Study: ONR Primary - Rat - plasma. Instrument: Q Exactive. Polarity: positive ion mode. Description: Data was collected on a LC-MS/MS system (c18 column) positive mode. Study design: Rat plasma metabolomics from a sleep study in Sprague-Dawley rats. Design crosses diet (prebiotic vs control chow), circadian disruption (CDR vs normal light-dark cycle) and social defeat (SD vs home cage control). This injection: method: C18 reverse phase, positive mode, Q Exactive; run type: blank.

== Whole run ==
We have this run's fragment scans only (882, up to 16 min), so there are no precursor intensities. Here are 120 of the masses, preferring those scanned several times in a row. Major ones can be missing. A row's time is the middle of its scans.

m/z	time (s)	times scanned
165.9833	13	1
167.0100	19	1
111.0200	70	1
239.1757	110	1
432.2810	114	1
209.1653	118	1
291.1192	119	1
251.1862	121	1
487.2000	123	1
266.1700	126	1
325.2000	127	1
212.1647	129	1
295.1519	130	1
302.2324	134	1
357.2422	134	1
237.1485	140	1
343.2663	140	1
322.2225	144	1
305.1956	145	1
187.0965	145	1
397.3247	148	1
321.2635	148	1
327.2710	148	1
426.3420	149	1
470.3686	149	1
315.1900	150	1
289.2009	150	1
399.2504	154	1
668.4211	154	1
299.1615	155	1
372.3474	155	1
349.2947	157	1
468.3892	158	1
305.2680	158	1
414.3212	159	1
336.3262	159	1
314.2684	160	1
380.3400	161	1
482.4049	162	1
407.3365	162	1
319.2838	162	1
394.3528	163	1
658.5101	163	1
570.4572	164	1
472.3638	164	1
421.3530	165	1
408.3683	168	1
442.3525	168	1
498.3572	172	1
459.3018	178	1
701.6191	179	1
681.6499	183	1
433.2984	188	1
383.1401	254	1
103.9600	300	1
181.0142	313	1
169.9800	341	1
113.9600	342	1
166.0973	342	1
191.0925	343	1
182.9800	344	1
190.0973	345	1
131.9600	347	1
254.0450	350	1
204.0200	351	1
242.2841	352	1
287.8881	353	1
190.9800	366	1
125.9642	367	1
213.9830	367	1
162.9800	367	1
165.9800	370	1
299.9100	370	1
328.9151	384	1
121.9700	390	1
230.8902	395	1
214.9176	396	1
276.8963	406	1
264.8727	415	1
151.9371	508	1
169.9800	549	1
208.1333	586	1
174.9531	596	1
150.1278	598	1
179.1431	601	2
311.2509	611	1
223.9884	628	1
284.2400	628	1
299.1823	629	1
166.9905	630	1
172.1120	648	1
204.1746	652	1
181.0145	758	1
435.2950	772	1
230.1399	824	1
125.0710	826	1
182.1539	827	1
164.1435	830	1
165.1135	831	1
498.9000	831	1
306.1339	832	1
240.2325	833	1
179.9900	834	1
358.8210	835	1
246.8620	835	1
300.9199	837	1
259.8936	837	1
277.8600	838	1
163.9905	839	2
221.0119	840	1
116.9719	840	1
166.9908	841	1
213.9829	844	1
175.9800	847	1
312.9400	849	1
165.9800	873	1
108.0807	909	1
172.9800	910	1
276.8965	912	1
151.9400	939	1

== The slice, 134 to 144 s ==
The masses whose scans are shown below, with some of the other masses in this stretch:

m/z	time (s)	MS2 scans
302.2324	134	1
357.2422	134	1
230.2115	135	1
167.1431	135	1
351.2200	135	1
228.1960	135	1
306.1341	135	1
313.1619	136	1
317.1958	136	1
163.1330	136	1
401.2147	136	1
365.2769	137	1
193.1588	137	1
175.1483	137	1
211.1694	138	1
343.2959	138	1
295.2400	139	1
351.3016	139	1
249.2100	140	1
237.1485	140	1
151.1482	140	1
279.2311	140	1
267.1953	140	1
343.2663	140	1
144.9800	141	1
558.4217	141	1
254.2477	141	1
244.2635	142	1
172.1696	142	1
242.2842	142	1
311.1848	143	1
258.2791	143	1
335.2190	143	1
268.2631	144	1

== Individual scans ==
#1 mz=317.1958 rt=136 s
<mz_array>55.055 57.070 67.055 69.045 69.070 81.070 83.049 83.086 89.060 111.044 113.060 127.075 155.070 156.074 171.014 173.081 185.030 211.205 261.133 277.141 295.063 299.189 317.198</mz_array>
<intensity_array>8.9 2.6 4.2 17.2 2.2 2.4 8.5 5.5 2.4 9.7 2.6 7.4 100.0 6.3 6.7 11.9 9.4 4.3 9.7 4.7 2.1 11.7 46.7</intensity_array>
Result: Best ion formula, uncertain: C16H29O6+.
Structure candidates for C16H30O7 [M+H-H2O]+, most likely first: 6-[2-[2-(2-butoxyethoxy)ethoxy]ethoxy]-6-oxohexanoic acid, CCCCOCCOCCOCCOC(=O)CCCCC(=O)O (0.18); CCCCOCCOCCOC(=O)CCCCC(=O)OCCO (in silico) (0.06); other (0.76)
Peak formulas, by exact mass: m/z 55.055 C4H7+; m/z 67.055 C5H7+; m/z 83.049 C5H7O+; m/z 83.086 C6H11+; m/z 111.044 C6H7O2+; m/z 127.075 C7H11O2+; m/z 155.070 C8H11O3+; m/z 173.081 C8H13O4+; m/z 211.205 C14H27O+; m/z 261.133 C12H21O6+; m/z 317.198 precursor

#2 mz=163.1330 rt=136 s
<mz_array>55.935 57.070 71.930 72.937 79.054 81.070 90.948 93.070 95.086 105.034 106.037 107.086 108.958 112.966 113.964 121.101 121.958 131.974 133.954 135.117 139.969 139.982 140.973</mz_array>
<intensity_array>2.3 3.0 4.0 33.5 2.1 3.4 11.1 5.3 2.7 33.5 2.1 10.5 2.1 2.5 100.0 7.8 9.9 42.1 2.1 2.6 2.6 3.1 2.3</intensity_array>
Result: Best ion formula, uncertain: C8H19O3+. The call may need more than this one scan. Some main peaks are unassigned, so the spectrum may be mixed.

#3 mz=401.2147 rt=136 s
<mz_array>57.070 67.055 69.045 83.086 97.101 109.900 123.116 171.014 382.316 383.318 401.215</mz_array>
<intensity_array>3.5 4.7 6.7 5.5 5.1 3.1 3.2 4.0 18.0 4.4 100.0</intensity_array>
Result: By mass alone: 123.116 C9H15+, 97.101 C7H13+, 83.086 C6H11+, 69.045 C3H5N2+, 67.055 C5H7+, 57.070 C4H9+.

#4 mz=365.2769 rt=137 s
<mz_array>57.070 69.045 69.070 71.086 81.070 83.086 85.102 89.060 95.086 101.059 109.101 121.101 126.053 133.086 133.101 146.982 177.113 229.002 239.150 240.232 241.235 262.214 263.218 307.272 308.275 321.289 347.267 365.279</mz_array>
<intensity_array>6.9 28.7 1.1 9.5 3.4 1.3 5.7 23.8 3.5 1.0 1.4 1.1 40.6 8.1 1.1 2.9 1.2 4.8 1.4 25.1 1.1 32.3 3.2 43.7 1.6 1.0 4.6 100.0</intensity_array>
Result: Mass differences fit H2O to 347.267. By mass alone: 95.086 C7H11+, 89.060 C4H9O2+, 85.102 C6H13+, 81.070 C6H9+, 71.086 C5H11+, 69.045 C3H5N2+, 57.070 C4H9+.

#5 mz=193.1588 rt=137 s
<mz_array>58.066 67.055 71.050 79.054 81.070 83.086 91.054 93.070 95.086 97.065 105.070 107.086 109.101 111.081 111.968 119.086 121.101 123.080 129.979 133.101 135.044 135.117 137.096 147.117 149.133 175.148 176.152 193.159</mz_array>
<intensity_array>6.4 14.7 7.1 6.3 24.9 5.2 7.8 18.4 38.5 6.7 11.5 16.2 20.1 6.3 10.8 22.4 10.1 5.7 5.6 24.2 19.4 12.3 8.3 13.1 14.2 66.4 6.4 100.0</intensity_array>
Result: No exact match. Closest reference: 12-Hydroxy lauric acid, O=C(O)CCCCCCCCCCCO ([M+H-2H2O]+ 181.1587), shifted by +12.0000 (+C). Ion formula C13H21O+. The formula is firmer than the structure.
Peak formulas, by exact mass: m/z 67.055 C5H7+; m/z 71.050 C4H7O+; m/z 79.054 C6H7+; m/z 81.070 C6H9+; m/z 83.086 C6H11+; m/z 91.054 C7H7+; m/z 93.070 C7H9+; m/z 95.086 C7H11+; m/z 97.065 C6H9O+; m/z 105.070 C8H9+; m/z 107.086 C8H11+; m/z 109.101 C8H13+; m/z 111.081 C7H11O+; m/z 119.086 C9H11+; m/z 121.101 C9H13+; m/z 123.080 C8H11O+; m/z 133.101 C10H13+; m/z 135.117 C10H15+; m/z 137.096 C9H13O+; m/z 147.117 C11H15+; m/z 149.133 C11H17+; m/z 175.148 C13H19+; m/z 193.159 precursor

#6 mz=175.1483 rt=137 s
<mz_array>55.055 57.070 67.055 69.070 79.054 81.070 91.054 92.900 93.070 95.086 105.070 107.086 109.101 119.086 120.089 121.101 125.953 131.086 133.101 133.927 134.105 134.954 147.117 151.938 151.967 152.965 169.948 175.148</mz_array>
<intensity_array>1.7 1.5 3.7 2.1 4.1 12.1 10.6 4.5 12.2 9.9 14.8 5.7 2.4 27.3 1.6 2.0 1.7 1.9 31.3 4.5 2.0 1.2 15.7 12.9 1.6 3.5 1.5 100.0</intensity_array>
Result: Composition C13H19+; not identified further. May be an in-source fragment.
Peak formulas, by exact mass: m/z 55.055 C4H7+; m/z 57.070 C4H9+; m/z 67.055 C5H7+; m/z 69.070 C5H9+; m/z 79.054 C6H7+; m/z 81.070 C6H9+; m/z 91.054 C7H7+; m/z 93.070 C7H9+; m/z 95.086 C7H11+; m/z 105.070 C8H9+; m/z 107.086 C8H11+; m/z 109.101 C8H13+; m/z 119.086 C9H11+; m/z 121.101 C9H13+; m/z 131.086 C10H11+; m/z 133.101 C10H13+; m/z 147.117 C11H15+; m/z 175.148 precursor

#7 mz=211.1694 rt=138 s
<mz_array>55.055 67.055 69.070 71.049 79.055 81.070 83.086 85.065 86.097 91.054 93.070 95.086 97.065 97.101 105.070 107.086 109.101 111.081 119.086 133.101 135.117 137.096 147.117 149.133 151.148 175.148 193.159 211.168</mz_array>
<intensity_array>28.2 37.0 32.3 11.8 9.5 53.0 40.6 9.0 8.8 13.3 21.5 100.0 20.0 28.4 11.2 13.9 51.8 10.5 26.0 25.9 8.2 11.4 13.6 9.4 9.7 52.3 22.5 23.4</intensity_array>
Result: Likely the lipid FA 13:1;O (C13H24O3, [M+H-H2O]+).
Peak formulas, by exact mass: m/z 55.055 C4H7+; m/z 67.055 C5H7+; m/z 69.070 C5H9+; m/z 71.049 C4H7O+; m/z 79.055 C6H7+; m/z 81.070 C6H9+; m/z 83.086 C6H11+; m/z 85.065 C5H9O+; m/z 91.054 C7H7+; m/z 93.070 C7H9+; m/z 95.086 C7H11+; m/z 97.065 C6H9O+; m/z 97.101 C7H13+; m/z 105.070 C8H9+; m/z 107.086 C8H11+; m/z 109.101 C8H13+; m/z 111.081 C7H11O+; m/z 133.101 C10H13+; m/z 135.117 C10H15+; m/z 137.096 C9H13O+; m/z 147.117 C11H15+; m/z 149.133 C11H17+; m/z 151.148 C11H19+; m/z 175.148 C13H19+; m/z 193.159 C13H21O+; m/z 211.168 precursor

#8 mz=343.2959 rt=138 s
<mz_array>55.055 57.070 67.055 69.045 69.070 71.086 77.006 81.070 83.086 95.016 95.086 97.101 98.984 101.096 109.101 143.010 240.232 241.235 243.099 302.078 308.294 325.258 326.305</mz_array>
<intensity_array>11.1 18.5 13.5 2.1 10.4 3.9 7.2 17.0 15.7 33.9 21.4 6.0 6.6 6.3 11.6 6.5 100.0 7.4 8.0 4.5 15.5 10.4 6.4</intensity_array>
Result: By mass alone: 109.101 C8H13+, 97.101 C7H13+, 95.086 C7H11+, 83.086 C6H11+, 81.070 C6H9+, 69.070 C5H9+, 67.055 C5H7+, 57.070 C4H9+, 55.055 C4H7+.

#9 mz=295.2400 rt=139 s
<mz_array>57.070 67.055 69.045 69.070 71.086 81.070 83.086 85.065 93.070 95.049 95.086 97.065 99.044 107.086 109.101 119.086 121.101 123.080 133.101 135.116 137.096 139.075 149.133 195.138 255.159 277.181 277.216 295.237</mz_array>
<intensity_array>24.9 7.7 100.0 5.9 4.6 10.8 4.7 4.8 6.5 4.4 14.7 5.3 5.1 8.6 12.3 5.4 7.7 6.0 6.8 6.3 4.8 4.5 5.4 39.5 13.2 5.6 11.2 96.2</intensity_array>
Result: By mass alone: 149.133 C11H17+, 135.116 C10H15+, 133.101 C10H13+, 121.101 C9H13+, 119.086 C9H11+, 109.101 C8H13+, 107.086 C8H11+, 97.065 C6H9O+, 95.086 C7H11+, 93.070 C7H9+, 81.070 C6H9+, 69.070 C5H9+, 69.045 C3H5N2+, 67.055 C5H7+, 57.070 C4H9+.

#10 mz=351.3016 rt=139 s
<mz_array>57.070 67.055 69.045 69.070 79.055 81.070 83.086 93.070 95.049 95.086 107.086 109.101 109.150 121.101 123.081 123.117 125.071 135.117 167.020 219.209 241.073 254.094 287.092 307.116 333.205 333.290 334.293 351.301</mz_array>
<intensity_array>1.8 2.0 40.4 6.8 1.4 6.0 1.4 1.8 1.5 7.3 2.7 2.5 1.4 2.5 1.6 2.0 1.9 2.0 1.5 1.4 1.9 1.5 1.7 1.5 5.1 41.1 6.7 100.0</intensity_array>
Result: C21H39N2O2+; most likely C21H38N2O2 as [M+H]+. No structure assigned.
Peak formulas, by exact mass: m/z 57.070 C4H9+; m/z 67.055 C5H7+; m/z 69.045 C3H5N2+; m/z 69.070 C5H9+; m/z 81.070 C6H9+; m/z 93.070 C7H9+; m/z 95.086 C7H11+; m/z 107.086 C8H11+; m/z 109.101 C8H13+; m/z 121.101 C9H13+; m/z 123.117 C9H15+; m/z 125.071 C6H9N2O+; m/z 135.117 C10H15+; m/z 333.290 C21H37N2O+; m/z 351.301 precursor

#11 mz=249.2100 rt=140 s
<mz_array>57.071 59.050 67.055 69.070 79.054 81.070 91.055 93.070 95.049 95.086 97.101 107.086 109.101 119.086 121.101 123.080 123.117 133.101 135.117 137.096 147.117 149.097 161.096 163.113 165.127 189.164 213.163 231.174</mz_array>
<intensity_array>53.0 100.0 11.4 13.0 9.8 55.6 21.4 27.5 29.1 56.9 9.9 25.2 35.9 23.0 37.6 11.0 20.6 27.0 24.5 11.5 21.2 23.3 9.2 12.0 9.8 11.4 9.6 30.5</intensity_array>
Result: By mass alone: 57.071 C4H9+.

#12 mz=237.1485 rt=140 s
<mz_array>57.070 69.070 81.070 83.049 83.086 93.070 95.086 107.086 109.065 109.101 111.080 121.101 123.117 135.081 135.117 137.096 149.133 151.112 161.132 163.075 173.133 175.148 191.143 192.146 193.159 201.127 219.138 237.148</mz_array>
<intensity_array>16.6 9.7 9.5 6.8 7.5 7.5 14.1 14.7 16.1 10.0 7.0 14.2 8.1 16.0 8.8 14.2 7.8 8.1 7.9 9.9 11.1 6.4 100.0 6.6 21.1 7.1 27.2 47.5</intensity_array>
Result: C14H21O3+; most likely C14H20O3 as [M+H]+. No structure assigned.
Peak formulas, by exact mass: m/z 57.070 C4H9+; m/z 69.070 C5H9+; m/z 81.070 C6H9+; m/z 83.049 C5H7O+; m/z 83.086 C6H11+; m/z 93.070 C7H9+; m/z 95.086 C7H11+; m/z 107.086 C8H11+; m/z 109.065 C7H9O+; m/z 109.101 C8H13+; m/z 111.080 C7H11O+; m/z 121.101 C9H13+; m/z 123.117 C9H15+; m/z 135.081 C9H11O+; m/z 135.117 C10H15+; m/z 137.096 C9H13O+; m/z 149.133 C11H17+; m/z 151.112 C10H15O+; m/z 161.132 C12H17+; m/z 163.075 C10H11O2+; m/z 173.133 C13H17+; m/z 175.148 C13H19+; m/z 191.143 C13H19O+; m/z 193.159 C13H21O+; m/z 201.127 C14H17O+; m/z 219.138 C14H19O2+; m/z 237.148 precursor

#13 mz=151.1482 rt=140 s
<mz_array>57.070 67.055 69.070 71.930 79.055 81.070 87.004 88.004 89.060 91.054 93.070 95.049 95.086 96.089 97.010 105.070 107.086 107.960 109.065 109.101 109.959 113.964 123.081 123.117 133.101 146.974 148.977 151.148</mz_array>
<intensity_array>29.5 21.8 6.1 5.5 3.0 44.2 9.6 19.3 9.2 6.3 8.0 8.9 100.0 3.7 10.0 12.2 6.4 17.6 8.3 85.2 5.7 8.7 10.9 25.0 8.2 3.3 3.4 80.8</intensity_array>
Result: Composition C11H19+; not identified further.
Peak formulas, by exact mass: m/z 57.070 C4H9+; m/z 67.055 C5H7+; m/z 69.070 C5H9+; m/z 81.070 C6H9+; m/z 93.070 C7H9+; m/z 95.086 C7H11+; m/z 107.086 C8H11+; m/z 109.101 C8H13+; m/z 123.117 C9H15+; m/z 151.148 precursor

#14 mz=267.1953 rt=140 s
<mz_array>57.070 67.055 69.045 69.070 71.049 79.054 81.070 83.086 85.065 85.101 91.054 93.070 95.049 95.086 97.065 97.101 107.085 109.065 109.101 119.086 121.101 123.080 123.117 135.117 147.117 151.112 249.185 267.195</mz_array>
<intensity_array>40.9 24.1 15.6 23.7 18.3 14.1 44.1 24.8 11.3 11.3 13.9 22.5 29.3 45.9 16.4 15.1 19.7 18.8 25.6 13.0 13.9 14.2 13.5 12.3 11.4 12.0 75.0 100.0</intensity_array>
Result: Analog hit: FA 18:3;O | [M+H]+ | delta -28.0313 | -C2H4. Ion C16H27O3+, neutral C16H26O3. Probably C2H4 fewer (chain two carbons shorter); the site is not known. The scaffold is a hypothesis.
Peak formulas, by exact mass: m/z 57.070 C4H9+; m/z 67.055 C5H7+; m/z 69.070 C5H9+; m/z 71.049 C4H7O+; m/z 79.054 C6H7+; m/z 81.070 C6H9+; m/z 83.086 C6H11+; m/z 85.065 C5H9O+; m/z 85.101 C6H13+; m/z 91.054 C7H7+; m/z 93.070 C7H9+; m/z 95.049 C6H7O+; m/z 95.086 C7H11+; m/z 97.065 C6H9O+; m/z 97.101 C7H13+; m/z 107.085 C8H11+; m/z 109.065 C7H9O+; m/z 109.101 C8H13+; m/z 119.086 C9H11+; m/z 121.101 C9H13+; m/z 123.080 C8H11O+; m/z 123.117 C9H15+; m/z 135.117 C10H15+; m/z 147.117 C11H15+; m/z 151.112 C10H15O+; m/z 249.185 C16H25O2+; m/z 267.195 precursor

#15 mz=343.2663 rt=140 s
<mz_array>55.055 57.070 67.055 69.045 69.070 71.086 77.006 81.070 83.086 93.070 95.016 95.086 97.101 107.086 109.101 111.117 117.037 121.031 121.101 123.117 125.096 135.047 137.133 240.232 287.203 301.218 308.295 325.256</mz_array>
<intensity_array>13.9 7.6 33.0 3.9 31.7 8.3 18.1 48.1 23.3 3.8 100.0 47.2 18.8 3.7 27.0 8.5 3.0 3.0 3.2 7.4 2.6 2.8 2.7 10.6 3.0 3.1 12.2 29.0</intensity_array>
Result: Best ion formula, uncertain: C20H39O2S+.
Structure candidates for C20H38O2S [M+H]+, most likely first: CCCCCC=CCC=CCCCCCCCCS(=O)CCO (in silico) (0.16); other (0.84)
Peak formulas, by exact mass: m/z 55.055 C4H7+; m/z 57.070 C4H9+; m/z 67.055 C5H7+; m/z 69.070 C5H9+; m/z 71.086 C5H11+; m/z 77.006 C2H5OS+; m/z 81.070 C6H9+; m/z 83.086 C6H11+; m/z 95.016 C2H7O2S+; m/z 95.086 C7H11+; m/z 97.101 C7H13+; m/z 109.101 C8H13+; m/z 111.117 C8H15+; m/z 123.117 C9H15+; m/z 325.256 C20H37OS+

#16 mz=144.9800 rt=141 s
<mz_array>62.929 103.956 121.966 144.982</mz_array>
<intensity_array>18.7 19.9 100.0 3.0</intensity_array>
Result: Likely inorganic or metal-containing ion. A better scan would help confirm this.

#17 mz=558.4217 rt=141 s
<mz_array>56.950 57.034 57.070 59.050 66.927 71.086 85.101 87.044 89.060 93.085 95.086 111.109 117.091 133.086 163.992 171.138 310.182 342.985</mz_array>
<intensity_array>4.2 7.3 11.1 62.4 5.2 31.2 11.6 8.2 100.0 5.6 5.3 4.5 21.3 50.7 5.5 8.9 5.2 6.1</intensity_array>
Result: [M+NH4]+ of C27H56O10; a weak lead is CCCCCCCCCOCCOCCOCCOCCOCCOCCOCCOCCOCCO or something close to it.
Structure candidates for C27H56O10 [M+NH4]+, most likely first: CCCCCCCCCOCCOCCOCCOCCOCCOCCOCCOCCOCCO (0.12); other (0.88)
Peak formulas, by exact mass: m/z 57.034 C3H5O+; m/z 57.070 C4H9+; m/z 59.050 C3H7O+; m/z 71.086 C5H11+; m/z 85.101 C6H13+; m/z 87.044 C4H7O2+; m/z 89.060 C4H9O2+; m/z 95.086 C7H11+; m/z 117.091 C6H13O2+; m/z 133.086 C6H13O3+; m/z 171.138 C10H19O2+

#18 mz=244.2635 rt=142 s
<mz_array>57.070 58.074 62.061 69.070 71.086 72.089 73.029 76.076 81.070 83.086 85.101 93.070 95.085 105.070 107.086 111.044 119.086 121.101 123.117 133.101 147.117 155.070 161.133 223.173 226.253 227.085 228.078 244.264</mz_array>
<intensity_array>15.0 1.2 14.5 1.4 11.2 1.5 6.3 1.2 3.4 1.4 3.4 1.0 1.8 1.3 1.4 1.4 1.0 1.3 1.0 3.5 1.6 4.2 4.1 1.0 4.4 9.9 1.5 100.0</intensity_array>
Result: C15H34NO+; most likely C15H33NO as [M+H]+. No structure assigned.
Structure candidates for C15H33NO [M+H]+, most likely first: 2-(tridecan-2-ylamino)ethanol, CCCCCCCCCCCC(C)NCCO (0.14); other (0.86)
Peak formulas, by exact mass: m/z 57.070 C4H9+; m/z 62.061 C2H8NO+; m/z 69.070 C5H9+; m/z 71.086 C5H11+; m/z 76.076 C3H10NO+; m/z 81.070 C6H9+; m/z 83.086 C6H11+; m/z 85.101 C6H13+; m/z 95.085 C7H11+; m/z 123.117 C9H15+; m/z 226.253 C15H32N+; m/z 244.264 precursor

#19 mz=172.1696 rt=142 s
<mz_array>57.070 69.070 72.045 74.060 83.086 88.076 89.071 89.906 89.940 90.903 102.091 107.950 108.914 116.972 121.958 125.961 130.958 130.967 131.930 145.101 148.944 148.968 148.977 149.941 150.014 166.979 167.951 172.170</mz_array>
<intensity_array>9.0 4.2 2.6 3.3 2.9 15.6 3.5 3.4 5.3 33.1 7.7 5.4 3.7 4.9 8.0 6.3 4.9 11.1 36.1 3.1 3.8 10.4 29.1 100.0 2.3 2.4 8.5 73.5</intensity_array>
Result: Best ion formula, uncertain: C10H22NO+. The call may need more than this one scan. Some main peaks are unassigned, so the spectrum may be mixed.

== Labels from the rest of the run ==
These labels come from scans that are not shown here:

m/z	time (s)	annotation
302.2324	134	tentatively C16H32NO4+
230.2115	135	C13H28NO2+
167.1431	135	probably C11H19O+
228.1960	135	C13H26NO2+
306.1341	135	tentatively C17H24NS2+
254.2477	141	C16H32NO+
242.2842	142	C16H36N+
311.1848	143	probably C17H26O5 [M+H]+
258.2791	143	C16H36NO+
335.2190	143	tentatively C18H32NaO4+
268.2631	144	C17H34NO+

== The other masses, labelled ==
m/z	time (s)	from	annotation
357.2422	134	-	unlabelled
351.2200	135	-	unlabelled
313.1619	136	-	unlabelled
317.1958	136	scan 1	tentatively C16H29O6+
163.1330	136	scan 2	tentatively C8H19O3+ (the spectrum may be mixed)
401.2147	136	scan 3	unlabelled
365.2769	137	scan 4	unlabelled
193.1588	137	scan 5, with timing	probably [M+H-2H2O]+ of the molecule that gives 211.1694 (likely FA 13:1;O)
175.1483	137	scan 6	C13H19+
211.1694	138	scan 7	likely FA 13:1;O, C13H24O3 [M+H-H2O]+
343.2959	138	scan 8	unlabelled
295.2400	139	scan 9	unlabelled
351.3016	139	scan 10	probably C21H38N2O2 [M+H]+
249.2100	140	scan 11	unlabelled
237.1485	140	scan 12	probably C14H20O3 [M+H]+
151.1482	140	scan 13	C11H19+
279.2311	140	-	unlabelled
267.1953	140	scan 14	probably C16H26O3 [M+H]+
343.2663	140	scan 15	tentatively C20H39O2S+
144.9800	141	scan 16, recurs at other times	probably an inorganic or metal-containing ion (perhaps background, or a peak's tail)
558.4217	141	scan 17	tentatively CCCCCCCCCOCCOCCOCCOCCOCCOCCOCCOCCOCCO or an isomer, C27H56O10 [M+NH4]+, usually a lab contaminant
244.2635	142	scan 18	probably C15H33NO [M+H]+
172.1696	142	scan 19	tentatively C10H22NO+ (the spectrum may be mixed)

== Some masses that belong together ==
- At 138 s, 2 masses probably come from one molecule, likely FA 13:1;O (C13H24O3): 211.1694 [M+H-H2O]+ and 193.1588 [M+H-2H2O]+.